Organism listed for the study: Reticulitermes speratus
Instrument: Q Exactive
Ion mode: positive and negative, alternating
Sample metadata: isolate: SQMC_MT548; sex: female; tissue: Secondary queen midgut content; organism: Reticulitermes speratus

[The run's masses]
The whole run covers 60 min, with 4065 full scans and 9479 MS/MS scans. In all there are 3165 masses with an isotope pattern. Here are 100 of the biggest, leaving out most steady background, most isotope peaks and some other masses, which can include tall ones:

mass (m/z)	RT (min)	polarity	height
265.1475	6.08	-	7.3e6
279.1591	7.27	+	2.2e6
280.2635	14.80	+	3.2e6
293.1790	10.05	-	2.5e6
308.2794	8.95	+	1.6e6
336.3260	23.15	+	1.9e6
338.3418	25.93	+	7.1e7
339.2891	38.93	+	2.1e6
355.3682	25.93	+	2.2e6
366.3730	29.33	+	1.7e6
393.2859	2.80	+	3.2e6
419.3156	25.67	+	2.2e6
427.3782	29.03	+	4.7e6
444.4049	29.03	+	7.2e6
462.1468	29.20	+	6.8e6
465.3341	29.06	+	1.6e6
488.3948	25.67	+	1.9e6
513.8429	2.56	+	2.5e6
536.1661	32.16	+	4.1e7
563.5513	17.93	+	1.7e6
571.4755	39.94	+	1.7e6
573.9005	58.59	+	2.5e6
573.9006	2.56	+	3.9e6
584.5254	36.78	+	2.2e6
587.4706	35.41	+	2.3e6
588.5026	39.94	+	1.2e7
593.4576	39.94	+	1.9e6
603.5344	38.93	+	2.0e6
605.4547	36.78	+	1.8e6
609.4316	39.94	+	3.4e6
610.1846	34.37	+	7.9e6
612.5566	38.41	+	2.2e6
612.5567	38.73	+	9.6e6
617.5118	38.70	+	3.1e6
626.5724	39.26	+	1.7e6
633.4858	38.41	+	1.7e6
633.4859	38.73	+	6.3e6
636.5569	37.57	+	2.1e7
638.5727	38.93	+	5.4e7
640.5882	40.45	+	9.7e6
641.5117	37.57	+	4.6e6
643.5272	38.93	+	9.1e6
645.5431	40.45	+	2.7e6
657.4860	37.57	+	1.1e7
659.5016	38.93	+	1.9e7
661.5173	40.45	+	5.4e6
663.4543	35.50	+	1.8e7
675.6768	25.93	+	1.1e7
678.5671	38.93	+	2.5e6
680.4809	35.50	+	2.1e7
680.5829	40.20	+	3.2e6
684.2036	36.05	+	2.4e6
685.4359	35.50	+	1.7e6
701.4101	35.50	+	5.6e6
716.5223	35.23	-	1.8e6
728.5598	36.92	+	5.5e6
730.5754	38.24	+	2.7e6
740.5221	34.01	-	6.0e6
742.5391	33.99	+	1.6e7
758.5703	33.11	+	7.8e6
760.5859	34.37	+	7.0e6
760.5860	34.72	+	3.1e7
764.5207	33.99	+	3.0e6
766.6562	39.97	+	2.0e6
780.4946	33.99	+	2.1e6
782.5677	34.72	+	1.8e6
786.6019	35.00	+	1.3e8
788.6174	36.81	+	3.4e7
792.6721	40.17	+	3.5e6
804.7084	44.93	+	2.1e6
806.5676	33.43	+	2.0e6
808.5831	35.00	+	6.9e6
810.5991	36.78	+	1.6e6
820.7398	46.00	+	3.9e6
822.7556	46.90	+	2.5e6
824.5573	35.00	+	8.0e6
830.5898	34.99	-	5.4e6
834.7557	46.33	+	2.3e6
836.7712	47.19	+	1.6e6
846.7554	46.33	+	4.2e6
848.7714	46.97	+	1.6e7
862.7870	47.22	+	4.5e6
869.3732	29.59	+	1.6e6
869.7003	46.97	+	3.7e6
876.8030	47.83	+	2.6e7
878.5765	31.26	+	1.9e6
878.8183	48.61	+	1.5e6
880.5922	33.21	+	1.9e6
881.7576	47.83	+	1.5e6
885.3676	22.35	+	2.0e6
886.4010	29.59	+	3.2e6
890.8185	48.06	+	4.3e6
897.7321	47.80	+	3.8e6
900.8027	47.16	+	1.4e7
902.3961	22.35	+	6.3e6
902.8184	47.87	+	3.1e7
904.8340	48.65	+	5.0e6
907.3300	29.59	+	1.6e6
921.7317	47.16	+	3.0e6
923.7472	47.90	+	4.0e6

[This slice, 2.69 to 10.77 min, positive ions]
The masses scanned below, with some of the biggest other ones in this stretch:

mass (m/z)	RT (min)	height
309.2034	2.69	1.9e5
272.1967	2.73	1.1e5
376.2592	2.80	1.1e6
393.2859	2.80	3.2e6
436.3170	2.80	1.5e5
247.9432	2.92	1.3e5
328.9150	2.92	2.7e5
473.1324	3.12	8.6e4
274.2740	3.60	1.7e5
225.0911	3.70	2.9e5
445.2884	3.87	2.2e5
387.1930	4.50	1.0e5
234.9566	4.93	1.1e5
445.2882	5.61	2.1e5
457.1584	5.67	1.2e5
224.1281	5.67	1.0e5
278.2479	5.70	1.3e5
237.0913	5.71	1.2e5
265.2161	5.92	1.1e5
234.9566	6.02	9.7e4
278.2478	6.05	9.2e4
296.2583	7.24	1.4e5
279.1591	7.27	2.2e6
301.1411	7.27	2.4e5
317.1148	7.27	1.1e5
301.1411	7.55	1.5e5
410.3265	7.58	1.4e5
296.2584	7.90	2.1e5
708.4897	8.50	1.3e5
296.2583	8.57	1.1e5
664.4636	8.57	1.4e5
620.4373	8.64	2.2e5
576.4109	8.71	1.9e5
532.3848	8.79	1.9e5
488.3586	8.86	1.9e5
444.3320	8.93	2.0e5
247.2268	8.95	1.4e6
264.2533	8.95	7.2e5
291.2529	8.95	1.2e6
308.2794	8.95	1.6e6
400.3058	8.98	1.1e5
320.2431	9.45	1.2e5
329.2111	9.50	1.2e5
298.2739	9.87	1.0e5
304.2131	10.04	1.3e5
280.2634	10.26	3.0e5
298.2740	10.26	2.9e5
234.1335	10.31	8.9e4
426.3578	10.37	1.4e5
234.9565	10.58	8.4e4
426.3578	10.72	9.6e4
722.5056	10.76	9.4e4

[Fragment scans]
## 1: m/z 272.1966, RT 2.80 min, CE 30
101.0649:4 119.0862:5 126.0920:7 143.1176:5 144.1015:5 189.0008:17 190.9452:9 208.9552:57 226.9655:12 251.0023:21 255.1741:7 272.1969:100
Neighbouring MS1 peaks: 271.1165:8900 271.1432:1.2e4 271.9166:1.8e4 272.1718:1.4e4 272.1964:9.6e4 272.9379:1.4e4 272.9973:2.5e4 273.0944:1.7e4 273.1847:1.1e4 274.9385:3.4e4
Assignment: No confident match or formula.

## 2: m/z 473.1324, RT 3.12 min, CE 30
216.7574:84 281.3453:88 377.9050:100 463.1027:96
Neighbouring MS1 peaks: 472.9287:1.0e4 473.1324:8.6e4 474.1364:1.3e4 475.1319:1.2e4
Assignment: Ion formula probably C21H26KN2O8+. This ion alone may not settle the call. Much of the strong signal is not assigned to this ion.

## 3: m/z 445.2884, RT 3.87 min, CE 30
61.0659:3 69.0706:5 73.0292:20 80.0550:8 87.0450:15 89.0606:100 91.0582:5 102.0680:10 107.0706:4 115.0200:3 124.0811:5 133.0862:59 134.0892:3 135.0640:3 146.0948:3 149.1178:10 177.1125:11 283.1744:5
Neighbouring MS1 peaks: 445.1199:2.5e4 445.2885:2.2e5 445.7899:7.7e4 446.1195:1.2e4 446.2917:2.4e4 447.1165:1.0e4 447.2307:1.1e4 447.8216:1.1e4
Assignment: No confident match or formula.

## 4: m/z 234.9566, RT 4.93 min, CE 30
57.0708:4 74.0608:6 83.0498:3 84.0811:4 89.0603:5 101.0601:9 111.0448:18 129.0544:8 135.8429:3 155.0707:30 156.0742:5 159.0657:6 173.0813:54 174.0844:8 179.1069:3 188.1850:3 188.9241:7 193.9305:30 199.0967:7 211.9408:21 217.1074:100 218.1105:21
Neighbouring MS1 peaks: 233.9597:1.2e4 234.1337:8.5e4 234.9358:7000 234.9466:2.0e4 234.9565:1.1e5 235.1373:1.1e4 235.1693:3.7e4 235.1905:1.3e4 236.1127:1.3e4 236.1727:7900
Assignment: No confident match or formula.

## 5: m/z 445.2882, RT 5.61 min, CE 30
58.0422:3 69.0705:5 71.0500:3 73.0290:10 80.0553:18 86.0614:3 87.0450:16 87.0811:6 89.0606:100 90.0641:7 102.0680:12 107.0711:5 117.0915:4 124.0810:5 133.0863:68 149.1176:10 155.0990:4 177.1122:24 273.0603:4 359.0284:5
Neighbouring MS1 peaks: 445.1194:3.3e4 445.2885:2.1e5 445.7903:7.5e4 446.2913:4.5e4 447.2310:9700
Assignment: Unassigned.

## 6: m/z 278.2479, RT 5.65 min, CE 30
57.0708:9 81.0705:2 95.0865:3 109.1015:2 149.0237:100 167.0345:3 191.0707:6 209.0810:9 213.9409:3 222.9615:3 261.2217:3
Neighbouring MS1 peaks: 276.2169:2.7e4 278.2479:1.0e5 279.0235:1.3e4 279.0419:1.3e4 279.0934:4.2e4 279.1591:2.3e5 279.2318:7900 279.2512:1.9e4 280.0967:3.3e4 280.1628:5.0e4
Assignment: Ion formula probably C18H32NO+. The call may need more than this one scan. Much of the strong signal is not assigned to this ion.

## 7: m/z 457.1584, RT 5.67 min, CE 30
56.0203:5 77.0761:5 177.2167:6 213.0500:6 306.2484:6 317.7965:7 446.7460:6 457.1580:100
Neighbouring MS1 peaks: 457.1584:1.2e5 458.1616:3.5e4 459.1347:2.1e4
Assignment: Ion formula C21H26N2NaO8+; adduct and structure open. This ion alone may not settle the call.

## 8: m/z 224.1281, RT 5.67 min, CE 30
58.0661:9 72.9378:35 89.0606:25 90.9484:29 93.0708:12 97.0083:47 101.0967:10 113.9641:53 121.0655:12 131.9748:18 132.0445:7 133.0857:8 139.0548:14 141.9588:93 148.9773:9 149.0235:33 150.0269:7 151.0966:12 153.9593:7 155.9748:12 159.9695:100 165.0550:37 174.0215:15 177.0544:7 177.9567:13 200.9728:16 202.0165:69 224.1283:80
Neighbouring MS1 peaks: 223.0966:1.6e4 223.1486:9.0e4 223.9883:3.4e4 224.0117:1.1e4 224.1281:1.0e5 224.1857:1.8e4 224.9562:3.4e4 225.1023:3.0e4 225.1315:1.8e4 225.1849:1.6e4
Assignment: Ion formula probably C12H18NO3+. The call may need more than this one scan. Much of the strong signal is not assigned to this ion.

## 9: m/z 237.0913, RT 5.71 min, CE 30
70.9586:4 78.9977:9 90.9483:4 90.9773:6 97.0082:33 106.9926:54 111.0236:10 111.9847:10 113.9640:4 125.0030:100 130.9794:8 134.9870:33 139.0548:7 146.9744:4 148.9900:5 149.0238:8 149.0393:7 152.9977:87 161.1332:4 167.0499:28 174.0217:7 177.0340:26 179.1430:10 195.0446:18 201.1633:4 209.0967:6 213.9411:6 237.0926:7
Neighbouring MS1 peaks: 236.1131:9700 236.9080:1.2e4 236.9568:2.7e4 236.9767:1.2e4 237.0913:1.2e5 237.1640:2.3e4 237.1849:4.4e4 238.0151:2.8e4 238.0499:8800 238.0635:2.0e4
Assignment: Unknown. The spectrum may be mixed.

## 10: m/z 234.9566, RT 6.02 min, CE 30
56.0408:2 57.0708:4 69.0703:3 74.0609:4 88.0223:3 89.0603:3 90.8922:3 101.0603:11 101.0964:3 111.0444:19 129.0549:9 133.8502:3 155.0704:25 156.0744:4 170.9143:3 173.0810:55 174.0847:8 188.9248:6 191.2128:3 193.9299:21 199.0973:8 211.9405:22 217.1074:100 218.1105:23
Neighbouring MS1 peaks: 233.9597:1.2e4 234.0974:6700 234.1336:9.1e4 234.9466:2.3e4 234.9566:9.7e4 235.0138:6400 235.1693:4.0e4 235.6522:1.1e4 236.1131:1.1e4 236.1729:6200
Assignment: No confident match or formula.

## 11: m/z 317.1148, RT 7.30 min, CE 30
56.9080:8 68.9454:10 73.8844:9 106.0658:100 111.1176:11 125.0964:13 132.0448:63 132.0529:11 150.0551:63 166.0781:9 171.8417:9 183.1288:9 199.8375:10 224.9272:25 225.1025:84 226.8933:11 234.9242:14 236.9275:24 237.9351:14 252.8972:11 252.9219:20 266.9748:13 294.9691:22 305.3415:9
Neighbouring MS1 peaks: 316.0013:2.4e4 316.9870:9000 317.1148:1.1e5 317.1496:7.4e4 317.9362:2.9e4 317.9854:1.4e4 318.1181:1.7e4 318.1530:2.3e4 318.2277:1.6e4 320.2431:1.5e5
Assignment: Ion formula C16H22KO4+; adduct and structure open. This ion alone may not settle the call. Much of the strong signal is not assigned to this ion.

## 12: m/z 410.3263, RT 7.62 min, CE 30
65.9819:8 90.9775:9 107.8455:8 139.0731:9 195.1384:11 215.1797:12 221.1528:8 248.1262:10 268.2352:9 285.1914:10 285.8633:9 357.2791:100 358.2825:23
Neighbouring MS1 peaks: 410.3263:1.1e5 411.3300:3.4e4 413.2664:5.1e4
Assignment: C24H44NO4+; most likely C24H40O4 as [M+NH4]+. No structure assigned. Class: Steroids and steroid derivatives.
Peak assignments: 195.1384 C12H19O2+; 215.1797 C16H23+; 357.2791 C24H37O2+ (loss of 2 H2O + NH3)
Candidates for C24H40O4 [M+NH4]+, with the chance of each: Hyodeoxycholic acid, CC(CCC(=O)O)C1CCC2C3CC(O)C4CC(O)CCC4(C)C3CCC12C: 9%; Deoxycholic acid, CC(CCC(=O)O)C1CCC2C3CCC4CC(O)CCC4(C)C3CC(O)C12C: 4%; ChenoDeoxyCholic acid, CC(CCC(=O)O)C1CCC2C3C(O)CC4CC(O)CCC4(C)C3CCC12C: 4%; Isodeoxycholic acid, CC(CCC(=O)O)C1CCC2C3C(O)CC4CCCCC4(C)C3CC(O)C12C: 4%; not listed: 79%

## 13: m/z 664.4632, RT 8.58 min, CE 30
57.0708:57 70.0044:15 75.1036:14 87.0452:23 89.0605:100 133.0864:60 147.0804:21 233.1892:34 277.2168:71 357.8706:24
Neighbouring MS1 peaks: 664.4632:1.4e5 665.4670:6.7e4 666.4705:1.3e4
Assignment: Tentatively Oxtoxynol-10, CC(C)(C)CC(C)(C)c1ccc(OCCOCCOCCOCCOCCOCCOCCOCCOCCOCCO)cc1 (C34H62O11, [M+NH4]+). Class: Benzene and substituted derivatives.
Peak assignments: 57.0708 C4H9+; 87.0452 C4H7O2+; 89.0605 C4H9O2+; 133.0864 C6H13O3+; 147.0804 C10H11O+; 277.2168 C18H29O2+
Candidates for C34H62O11 [M+NH4]+, with the chance of each: Oxtoxynol-10, CC(C)(C)CC(C)(C)c1ccc(OCCOCCOCCOCCOCCOCCOCCOCCOCCOCCO)cc1: 54%; not listed: 46%

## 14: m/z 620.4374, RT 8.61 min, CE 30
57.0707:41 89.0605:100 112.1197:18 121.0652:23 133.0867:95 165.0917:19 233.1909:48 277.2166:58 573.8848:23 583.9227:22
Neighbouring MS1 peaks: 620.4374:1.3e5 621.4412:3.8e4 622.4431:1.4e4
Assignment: [M+NH4]+ of C32H58O10; a weak lead is CCCCCCCCc1ccc(OCCOCCOCCOCCOCCOCCOCCOCCOCCO)cc1 or something close to it.
Peak assignments: 57.0707 C4H9+; 89.0605 C4H9O2+; 121.0652 C8H9O+; 133.0867 C6H13O3+; 165.0917 C10H13O2+; 233.1909 C16H25O+; 277.2166 C18H29O2+

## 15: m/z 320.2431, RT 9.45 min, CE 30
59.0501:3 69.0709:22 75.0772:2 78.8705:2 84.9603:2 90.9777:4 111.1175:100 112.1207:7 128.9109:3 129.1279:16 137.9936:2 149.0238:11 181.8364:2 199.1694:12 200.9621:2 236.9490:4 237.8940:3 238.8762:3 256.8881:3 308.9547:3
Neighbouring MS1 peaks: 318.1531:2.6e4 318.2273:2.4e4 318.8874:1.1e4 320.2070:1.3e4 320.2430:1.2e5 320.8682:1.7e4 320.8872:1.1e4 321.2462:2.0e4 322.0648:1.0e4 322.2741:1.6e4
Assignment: Ranked ion formulas (unconfirmed): C16H34NO5+ 0.73. Top candidate: [M+NH4]+ of C16H30O5. Under C16H34NO5+: fragment formulas: 199.1694 C12H23O2+, 129.1279 C8H17O+, 111.1175 C8H15+, 69.0709 C5H9+.

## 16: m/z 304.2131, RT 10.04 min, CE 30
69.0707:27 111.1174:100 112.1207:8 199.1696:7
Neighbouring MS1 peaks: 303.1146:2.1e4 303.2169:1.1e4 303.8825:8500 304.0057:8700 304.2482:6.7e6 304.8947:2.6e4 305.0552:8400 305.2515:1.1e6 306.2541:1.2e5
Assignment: No confident match or formula. The spectrum may be mixed.

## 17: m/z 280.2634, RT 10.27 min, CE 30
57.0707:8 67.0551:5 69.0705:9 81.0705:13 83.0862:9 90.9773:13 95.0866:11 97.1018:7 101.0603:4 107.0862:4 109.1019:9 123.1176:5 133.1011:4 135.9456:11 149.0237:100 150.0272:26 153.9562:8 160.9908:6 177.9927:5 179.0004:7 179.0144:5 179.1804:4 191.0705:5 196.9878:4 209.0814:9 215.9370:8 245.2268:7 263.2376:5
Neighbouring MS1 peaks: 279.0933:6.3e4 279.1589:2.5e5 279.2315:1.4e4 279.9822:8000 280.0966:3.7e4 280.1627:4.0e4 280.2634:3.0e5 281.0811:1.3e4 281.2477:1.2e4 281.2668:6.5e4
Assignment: Ion formula C18H34NO+; adduct and structure open. This ion alone may not settle the call. Much of the strong signal is not assigned to this ion.

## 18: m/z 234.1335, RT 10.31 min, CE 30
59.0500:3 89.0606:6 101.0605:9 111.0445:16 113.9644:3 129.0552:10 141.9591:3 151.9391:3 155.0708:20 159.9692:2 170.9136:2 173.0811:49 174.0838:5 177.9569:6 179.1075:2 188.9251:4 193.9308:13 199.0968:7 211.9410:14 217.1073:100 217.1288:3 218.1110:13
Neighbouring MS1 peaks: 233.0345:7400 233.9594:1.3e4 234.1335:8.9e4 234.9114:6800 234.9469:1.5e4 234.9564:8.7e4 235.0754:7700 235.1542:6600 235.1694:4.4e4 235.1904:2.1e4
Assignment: [M+NH4]+ of C10H16O5; probably Lactone G (AA-DEG), O=C1CCCCC(=O)OCCOCCO1 or a near isomer.
Peak assignments: 89.0606 C4H9O2+; 101.0605 C5H9O2+; 111.0445 C6H7O2+; 129.0552 C6H9O3+; 155.0708 C8H11O3+; 173.0811 C8H13O4+ (loss of C2H7NO); 199.0968 C10H15O4+ (loss of H2O + NH3); 217.1073 C10H17O5+ (loss of NH3)
Candidates for C10H16O5 [M+NH4]+, with the chance of each: Lactone G (AA-DEG), O=C1CCCCC(=O)OCCOCCO1: 41%; not listed: 59%

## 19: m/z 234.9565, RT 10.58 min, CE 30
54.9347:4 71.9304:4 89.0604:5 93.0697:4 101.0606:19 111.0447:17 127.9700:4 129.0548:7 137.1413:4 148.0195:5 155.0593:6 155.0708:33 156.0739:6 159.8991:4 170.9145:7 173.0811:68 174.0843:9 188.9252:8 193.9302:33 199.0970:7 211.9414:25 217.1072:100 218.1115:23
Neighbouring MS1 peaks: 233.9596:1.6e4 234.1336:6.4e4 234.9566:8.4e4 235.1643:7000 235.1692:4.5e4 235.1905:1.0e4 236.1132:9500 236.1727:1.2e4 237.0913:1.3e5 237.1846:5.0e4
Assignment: Unassigned.

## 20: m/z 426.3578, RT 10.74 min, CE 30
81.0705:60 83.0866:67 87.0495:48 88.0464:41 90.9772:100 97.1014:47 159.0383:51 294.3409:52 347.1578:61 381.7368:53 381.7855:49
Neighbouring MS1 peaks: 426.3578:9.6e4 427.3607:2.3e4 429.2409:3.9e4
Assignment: Ion formula probably C25H48NO4+. Much of the strong signal is not assigned to this ion.

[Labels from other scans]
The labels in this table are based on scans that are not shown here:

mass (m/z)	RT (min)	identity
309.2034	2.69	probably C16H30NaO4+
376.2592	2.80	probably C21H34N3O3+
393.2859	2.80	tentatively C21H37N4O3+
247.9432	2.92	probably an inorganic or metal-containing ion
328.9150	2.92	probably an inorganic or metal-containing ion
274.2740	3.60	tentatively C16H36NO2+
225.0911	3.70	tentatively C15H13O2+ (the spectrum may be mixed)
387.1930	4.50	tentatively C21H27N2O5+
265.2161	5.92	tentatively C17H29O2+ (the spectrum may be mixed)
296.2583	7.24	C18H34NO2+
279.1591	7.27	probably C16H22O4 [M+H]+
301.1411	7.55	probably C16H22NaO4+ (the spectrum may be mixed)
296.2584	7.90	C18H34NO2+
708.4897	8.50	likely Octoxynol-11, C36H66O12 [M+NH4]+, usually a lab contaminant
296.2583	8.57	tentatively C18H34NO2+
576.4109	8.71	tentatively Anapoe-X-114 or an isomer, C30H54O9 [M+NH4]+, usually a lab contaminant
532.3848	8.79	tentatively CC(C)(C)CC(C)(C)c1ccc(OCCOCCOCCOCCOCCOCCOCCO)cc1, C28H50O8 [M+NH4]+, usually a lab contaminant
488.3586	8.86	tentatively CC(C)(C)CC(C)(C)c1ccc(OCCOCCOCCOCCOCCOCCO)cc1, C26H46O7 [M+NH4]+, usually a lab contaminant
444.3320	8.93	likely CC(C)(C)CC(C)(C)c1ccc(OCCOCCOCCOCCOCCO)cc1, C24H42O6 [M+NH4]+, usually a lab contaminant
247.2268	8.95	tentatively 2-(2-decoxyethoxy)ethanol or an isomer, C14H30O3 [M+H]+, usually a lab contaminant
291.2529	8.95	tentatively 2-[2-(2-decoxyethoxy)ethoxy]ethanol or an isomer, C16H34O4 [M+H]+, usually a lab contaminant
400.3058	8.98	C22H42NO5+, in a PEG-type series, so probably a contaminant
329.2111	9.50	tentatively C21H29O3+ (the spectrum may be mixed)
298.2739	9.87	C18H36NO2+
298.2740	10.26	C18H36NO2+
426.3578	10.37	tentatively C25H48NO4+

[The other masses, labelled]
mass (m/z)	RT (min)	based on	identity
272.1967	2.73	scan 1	unlabelled
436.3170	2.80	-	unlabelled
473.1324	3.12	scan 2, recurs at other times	tentatively C21H26KN2O8+ (the spectrum may be mixed) (perhaps background, or a peak's tail)
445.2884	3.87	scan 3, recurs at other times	unlabelled (perhaps background, or a peak's tail)
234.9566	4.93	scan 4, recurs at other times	unlabelled (perhaps background, or a peak's tail)
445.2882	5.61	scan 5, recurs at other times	unlabelled (perhaps background, or a peak's tail)
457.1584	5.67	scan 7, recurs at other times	probably C21H26N2NaO8+ (perhaps background, or a peak's tail)
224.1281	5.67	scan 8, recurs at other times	tentatively C12H18NO3+ (the spectrum may be mixed) (perhaps background, or a peak's tail)
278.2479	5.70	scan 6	tentatively C18H32NO+ (the spectrum may be mixed)
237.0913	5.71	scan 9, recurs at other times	unlabelled (perhaps background, or a peak's tail)
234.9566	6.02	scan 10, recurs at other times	unlabelled (perhaps background, or a peak's tail)
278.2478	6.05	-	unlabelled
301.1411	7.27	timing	probably [M+Na]+ of the molecule that gives 279.1591 (C16H22O4)
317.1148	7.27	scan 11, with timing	probably [M+K]+ of the molecule that gives 279.1591 (C16H22O4)
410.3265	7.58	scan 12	probably C24H40O4 [M+NH4]+
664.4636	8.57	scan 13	tentatively Oxtoxynol-10, C34H62O11 [M+NH4]+, usually a lab contaminant
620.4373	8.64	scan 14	tentatively CCCCCCCCc1ccc(OCCOCCOCCOCCOCCOCCOCCOCCOCCO)cc1 or an isomer, C32H58O10 [M+NH4]+, usually a lab contaminant
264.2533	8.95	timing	probably [M+NH4]+ of the molecule that gives 247.2268 (tentatively 2-(2-decoxyethoxy)ethanol or an isomer), usually a lab contaminant
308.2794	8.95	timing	probably [M+NH4]+ of the molecule that gives 291.2529 (tentatively 2-[2-(2-decoxyethoxy)ethoxy]ethanol or an isomer), usually a lab contaminant
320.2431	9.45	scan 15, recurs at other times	unlabelled (perhaps background, or a peak's tail)
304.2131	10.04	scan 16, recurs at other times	unlabelled (perhaps background, or a peak's tail)
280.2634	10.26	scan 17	probably C18H34NO+ (the spectrum may be mixed)
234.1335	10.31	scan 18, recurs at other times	likely Lactone G (AA-DEG) or an isomer, C10H16O5 [M+NH4]+, usually a lab contaminant (perhaps background, or a peak's tail)
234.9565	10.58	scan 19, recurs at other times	unlabelled (perhaps background, or a peak's tail)
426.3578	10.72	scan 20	tentatively C25H48NO4+ (the spectrum may be mixed)
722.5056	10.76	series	probably an ethoxylated polymer, one of a series 44.026 Da apart in neutral mass

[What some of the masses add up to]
- At 7.27 min, 3 masses probably come from one molecule, C16H22O4: 279.1591 [M+H]+, 301.1411 [M+Na]+ and 317.1148 [M+K]+.
- At 8.95 min, 2 masses probably come from one molecule, tentatively 2-(2-decoxyethoxy)ethanol or an isomer (C14H30O3), usually a lab contaminant: 247.2268 [M+H]+ and 264.2533 [M+NH4]+.
- At 8.95 min, 2 masses probably come from one molecule, tentatively 2-[2-(2-decoxyethoxy)ethoxy]ethanol or an isomer (C16H34O4), usually a lab contaminant: 291.2529 [M+H]+ and 308.2794 [M+NH4]+.